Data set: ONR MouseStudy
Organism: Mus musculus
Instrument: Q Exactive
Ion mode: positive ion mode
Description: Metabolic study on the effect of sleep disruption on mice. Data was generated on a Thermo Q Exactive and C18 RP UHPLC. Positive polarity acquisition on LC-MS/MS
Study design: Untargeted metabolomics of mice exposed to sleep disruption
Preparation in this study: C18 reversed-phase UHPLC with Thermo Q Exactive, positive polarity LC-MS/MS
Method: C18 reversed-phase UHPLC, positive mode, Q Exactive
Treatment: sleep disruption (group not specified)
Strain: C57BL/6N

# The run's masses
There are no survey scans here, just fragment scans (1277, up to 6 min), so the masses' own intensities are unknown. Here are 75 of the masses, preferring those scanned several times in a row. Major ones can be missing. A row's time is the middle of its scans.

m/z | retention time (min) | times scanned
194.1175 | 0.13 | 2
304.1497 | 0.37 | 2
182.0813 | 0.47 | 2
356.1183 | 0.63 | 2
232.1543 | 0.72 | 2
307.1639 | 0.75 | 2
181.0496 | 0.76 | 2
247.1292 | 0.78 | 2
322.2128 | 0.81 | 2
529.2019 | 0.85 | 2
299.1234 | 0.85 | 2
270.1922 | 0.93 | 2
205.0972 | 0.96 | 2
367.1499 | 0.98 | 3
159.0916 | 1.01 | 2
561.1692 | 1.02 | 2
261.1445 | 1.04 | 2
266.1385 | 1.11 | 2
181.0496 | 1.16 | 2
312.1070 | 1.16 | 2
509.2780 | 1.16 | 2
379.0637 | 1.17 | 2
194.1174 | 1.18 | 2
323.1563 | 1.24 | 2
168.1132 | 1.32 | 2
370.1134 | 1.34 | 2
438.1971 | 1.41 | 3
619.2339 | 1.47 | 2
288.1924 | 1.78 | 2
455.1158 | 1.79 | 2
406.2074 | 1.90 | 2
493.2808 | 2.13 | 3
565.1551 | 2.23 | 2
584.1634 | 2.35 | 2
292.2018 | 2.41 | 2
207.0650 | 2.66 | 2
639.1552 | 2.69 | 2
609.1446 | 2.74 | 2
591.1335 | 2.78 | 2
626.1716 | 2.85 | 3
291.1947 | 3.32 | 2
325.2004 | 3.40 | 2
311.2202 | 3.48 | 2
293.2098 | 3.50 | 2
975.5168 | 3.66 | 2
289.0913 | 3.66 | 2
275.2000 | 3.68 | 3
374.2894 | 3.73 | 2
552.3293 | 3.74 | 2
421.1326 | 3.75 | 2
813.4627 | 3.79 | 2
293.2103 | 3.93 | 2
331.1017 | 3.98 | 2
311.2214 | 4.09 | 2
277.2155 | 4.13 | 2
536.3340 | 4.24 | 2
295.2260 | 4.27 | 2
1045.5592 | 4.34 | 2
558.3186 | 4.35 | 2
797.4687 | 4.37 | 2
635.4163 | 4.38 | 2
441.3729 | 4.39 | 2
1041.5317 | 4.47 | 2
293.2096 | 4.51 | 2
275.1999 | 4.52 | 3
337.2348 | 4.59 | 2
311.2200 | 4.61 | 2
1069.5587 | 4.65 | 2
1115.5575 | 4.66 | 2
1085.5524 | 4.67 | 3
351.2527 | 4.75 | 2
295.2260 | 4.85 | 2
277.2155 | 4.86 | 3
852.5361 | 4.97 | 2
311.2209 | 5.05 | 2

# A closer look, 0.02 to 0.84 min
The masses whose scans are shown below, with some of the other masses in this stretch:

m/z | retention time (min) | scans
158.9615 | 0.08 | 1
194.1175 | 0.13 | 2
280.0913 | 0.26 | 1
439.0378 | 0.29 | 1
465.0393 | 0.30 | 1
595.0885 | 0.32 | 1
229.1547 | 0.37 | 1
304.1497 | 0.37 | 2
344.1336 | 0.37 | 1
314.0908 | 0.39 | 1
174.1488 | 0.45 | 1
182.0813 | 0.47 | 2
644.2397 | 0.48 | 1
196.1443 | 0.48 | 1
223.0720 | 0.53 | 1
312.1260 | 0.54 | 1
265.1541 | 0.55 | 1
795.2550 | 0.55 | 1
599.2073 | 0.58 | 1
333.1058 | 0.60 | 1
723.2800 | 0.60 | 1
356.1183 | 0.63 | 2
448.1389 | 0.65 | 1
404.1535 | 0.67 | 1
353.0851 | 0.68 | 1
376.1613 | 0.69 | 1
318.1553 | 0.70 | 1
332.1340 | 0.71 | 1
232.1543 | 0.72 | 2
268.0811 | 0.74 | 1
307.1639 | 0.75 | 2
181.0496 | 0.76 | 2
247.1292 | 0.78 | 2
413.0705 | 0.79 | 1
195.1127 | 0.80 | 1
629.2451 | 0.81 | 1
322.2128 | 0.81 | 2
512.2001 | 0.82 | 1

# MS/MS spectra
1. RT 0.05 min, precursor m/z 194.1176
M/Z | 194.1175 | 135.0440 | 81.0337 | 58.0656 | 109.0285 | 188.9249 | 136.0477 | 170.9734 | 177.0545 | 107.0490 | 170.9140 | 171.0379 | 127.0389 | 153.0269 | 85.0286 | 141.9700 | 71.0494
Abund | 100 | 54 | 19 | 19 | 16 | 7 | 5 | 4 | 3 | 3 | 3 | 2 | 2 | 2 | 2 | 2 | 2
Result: Ion formula C11H16NO2+; adduct and structure open.

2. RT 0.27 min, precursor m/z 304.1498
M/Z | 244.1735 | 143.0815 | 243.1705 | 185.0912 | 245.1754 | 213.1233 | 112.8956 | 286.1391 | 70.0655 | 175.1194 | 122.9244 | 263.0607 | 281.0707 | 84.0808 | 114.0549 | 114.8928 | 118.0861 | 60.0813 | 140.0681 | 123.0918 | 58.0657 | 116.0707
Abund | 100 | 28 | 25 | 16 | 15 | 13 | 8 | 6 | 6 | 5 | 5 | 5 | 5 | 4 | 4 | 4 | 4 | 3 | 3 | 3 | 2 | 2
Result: Ion formula C12H22N3O6+; adduct and structure open. This scan alone may not settle the call. Much of the strong signal is not assigned to this ion.

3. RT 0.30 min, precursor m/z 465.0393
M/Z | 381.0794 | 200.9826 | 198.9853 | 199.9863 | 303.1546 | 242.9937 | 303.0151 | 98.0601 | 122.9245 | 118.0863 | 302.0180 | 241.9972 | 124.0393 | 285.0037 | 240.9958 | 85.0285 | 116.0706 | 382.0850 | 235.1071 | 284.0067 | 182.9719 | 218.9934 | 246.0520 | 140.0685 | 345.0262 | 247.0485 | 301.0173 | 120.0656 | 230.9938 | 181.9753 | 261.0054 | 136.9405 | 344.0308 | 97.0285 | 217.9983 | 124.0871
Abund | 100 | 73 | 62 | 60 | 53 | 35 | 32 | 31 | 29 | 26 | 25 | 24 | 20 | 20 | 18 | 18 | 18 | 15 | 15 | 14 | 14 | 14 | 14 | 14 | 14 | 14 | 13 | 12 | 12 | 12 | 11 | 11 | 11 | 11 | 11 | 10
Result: By mass alone: 120.0656 C4H10NO3+, 118.0863 C5H12NO2+, 116.0706 C5H10NO2+, 85.0285 C4H5O2+. No confident formula. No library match.

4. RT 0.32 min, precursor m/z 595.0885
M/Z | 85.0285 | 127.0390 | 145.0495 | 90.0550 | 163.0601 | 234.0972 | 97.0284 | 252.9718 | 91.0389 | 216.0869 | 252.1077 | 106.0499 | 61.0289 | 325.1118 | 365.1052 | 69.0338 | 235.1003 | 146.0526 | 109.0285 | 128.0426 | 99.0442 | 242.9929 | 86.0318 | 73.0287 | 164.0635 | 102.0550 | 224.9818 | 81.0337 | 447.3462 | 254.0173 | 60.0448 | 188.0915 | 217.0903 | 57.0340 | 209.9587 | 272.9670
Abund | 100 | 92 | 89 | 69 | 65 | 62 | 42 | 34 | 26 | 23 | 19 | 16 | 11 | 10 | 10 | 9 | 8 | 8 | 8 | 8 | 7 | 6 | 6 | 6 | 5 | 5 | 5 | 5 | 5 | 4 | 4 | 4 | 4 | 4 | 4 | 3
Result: By mass alone: 106.0499 C3H8NO3+, 91.0389 C3H7O3+, 90.0550 C3H8NO2+, 85.0285 C4H5O2+, 61.0289 C2H5O2+. No confident formula. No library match.

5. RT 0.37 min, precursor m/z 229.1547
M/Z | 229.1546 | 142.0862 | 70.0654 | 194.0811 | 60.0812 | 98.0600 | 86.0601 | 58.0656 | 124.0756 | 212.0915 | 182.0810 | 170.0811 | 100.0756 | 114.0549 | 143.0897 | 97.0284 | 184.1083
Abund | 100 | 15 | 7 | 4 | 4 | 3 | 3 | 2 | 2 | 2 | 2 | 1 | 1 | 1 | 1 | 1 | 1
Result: Likely Tmap, CC(C(=O)N1CCCC1C(=O)[O-])[N+](C)(C)C (C11H21N2O3, [M]+).
Chance of each structure for C11H20N2O3 [M]+:
  Tmap, CC(C(=O)N1CCCC1C(=O)[O-])[N+](C)(C)C 79%
  other 21%

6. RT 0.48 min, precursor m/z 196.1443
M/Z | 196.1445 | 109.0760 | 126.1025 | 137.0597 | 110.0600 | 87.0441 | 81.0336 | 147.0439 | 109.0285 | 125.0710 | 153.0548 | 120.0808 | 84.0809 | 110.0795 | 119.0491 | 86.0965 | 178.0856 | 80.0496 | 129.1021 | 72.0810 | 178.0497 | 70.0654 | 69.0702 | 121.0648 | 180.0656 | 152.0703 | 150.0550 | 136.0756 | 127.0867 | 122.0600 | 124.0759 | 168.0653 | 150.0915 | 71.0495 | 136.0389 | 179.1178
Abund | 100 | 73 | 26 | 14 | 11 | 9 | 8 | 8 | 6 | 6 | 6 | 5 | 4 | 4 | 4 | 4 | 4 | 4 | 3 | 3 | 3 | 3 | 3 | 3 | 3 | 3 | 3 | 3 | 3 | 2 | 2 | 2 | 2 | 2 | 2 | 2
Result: Ion formula probably C10H18N3O+.

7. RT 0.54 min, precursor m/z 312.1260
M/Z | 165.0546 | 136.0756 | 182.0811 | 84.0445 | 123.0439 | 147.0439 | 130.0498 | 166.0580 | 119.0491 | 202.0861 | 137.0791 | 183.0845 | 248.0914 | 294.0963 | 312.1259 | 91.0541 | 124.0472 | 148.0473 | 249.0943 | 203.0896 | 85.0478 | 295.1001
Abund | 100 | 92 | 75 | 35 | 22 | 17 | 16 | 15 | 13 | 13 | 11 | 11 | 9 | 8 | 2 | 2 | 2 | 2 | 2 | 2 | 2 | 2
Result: By mass alone: 130.0498 C5H8NO3+, 84.0445 C4H6NO+. Possible markers: 84.0445 (glutamate or glutamine fragment). Ranked ion formulas (unconfirmed): C15H22NO4S+, score 0.64. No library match.

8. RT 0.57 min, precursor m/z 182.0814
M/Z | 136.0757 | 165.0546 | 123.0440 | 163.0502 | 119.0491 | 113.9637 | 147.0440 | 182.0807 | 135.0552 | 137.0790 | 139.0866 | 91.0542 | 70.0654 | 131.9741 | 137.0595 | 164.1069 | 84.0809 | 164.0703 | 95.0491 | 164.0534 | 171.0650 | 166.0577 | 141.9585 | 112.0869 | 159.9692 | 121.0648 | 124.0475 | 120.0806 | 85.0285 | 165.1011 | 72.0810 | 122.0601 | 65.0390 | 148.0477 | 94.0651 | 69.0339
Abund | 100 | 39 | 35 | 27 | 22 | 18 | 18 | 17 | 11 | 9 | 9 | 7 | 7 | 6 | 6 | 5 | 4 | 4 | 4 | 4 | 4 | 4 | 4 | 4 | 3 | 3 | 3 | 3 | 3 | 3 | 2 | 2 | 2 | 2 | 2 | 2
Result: C9H11NO3, [M+H]+: Tyrosine or an isomer (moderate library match). NC(Cc1ccc(O)cc1)C(=O)O

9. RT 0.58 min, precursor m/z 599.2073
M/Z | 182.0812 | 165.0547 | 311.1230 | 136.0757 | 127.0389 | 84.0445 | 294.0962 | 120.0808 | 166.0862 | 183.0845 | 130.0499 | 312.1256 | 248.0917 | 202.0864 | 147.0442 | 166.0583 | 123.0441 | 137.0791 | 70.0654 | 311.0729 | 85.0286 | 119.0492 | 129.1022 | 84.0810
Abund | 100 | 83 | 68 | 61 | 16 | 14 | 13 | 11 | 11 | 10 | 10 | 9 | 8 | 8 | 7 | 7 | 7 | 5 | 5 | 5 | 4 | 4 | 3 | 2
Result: By mass alone: 130.0499 C5H8NO3+, 120.0808 C8H10N+, 84.0445 C4H6NO+. No confident formula. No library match.

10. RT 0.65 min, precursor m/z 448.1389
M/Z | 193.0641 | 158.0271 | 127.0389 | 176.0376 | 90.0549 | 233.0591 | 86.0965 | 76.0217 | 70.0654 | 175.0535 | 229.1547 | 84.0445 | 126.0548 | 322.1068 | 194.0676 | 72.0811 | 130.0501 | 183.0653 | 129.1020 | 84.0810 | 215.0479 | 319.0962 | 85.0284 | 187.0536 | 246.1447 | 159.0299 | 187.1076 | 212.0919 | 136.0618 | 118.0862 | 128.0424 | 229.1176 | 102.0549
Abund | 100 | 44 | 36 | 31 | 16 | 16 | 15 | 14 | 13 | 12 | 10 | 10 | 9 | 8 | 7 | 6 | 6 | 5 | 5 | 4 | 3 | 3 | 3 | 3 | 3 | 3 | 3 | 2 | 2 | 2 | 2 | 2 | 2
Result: Ion C17H26N3O9S+, likely [M+H]+ of C17H25N3O9S; structure open.

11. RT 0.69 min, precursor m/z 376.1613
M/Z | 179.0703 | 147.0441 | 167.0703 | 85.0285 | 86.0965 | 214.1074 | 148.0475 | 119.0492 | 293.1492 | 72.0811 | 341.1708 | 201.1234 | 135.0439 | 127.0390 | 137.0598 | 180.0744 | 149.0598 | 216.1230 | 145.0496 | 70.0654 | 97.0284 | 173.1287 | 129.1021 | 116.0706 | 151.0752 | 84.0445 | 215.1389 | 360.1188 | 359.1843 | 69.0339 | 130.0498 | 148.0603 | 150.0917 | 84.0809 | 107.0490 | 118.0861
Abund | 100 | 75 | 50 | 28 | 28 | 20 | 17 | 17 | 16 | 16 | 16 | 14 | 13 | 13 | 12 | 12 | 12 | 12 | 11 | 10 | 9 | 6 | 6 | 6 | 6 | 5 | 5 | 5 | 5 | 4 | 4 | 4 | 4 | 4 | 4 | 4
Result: Ion formula C16H26NO9+; adduct and structure open.

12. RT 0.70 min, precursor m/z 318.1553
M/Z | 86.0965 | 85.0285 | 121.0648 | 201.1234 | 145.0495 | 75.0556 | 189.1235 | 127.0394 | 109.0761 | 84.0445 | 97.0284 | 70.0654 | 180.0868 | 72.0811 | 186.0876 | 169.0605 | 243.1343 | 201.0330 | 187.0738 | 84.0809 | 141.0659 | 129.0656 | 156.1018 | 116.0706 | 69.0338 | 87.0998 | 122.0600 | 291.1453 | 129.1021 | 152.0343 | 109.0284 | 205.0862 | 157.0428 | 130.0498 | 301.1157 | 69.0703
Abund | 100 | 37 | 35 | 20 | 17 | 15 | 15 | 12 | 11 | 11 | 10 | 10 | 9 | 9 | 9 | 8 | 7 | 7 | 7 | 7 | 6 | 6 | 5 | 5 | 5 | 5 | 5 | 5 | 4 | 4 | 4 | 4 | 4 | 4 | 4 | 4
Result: Ion formula C14H24NO7+; adduct and structure open.

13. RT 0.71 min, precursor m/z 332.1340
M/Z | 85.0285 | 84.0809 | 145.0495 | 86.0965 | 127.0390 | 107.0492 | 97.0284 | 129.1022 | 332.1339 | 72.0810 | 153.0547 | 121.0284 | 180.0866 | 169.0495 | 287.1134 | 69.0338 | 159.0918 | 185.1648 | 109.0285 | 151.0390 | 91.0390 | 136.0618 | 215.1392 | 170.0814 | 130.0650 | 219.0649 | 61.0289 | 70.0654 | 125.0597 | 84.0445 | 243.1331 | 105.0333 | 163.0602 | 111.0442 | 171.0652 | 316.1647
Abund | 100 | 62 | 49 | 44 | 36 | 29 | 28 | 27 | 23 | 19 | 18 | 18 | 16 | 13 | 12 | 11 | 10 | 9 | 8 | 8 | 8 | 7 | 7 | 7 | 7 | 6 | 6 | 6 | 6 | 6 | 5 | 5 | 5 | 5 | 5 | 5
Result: Ion formula C14H22NO8+; adduct and structure open.

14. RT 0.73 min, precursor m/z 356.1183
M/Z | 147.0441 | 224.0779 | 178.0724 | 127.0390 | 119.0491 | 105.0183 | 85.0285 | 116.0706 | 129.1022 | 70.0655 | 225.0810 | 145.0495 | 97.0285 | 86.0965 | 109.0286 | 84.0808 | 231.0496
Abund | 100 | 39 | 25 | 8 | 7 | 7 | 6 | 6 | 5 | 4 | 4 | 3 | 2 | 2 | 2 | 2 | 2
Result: Ion C13H18N5O7+, likely [M+H]+ of C13H17N5O7; structure open.
Chance of each structure for C13H17N5O7 [M+H]+:
  CC(Nc1nc(O)c2ncn(C3OC(CO)C(O)C3O)c2n1)C(=O)O 15%
  other 85%

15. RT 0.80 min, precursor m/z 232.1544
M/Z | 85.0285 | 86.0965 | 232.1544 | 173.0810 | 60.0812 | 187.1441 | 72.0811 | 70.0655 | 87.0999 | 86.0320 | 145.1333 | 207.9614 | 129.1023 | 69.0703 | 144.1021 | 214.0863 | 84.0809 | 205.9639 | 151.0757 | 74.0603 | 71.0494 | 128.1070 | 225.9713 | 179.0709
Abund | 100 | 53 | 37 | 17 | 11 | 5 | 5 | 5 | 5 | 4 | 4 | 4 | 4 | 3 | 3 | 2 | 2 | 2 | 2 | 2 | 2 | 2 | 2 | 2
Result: Fragments are those of a acylcarnitine. Mass fits CAR 4:0, C11H21NO4, as [M+H]+. Branching and the place of the chain on the backbone are not determined.

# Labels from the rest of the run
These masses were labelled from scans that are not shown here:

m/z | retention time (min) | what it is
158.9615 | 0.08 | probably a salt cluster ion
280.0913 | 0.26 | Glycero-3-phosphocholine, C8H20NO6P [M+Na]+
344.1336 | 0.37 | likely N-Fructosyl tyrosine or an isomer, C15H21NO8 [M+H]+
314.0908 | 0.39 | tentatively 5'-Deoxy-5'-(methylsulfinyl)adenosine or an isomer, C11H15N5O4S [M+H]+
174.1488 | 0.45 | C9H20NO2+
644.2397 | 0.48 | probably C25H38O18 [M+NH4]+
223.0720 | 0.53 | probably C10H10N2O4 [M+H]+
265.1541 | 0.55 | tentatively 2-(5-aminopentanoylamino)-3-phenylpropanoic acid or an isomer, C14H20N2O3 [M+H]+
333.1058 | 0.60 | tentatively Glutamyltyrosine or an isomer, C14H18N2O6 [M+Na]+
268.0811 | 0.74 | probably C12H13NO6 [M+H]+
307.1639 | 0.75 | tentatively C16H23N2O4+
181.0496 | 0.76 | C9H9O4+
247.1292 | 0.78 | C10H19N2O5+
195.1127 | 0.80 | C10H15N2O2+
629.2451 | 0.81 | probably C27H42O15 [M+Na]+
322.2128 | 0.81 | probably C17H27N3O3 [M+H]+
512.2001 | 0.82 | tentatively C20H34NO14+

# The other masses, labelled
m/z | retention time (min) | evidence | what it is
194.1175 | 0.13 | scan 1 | C11H16NO2+
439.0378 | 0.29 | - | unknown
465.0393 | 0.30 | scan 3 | unknown
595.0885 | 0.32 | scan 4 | unknown
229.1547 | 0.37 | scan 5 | likely Tmap, C11H21N2O3 [M]+
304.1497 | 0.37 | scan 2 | probably C12H22N3O6+ (the spectrum may be mixed)
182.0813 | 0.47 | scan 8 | tentatively Tyrosine or an isomer, C9H11NO3 [M+H]+
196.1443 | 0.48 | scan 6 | tentatively C10H18N3O+
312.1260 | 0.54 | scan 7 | unknown
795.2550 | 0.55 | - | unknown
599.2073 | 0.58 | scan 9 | unknown
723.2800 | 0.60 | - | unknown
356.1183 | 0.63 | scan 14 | probably C13H17N5O7 [M+H]+
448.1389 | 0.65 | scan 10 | probably C17H25N3O9S [M+H]+
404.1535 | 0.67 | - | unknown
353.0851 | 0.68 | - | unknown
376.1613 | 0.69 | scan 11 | C16H26NO9+
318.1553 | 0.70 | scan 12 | C14H24NO7+
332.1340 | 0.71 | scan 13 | C14H22NO8+
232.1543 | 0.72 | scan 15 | CAR 4:0, C11H21NO4 [M+H]+
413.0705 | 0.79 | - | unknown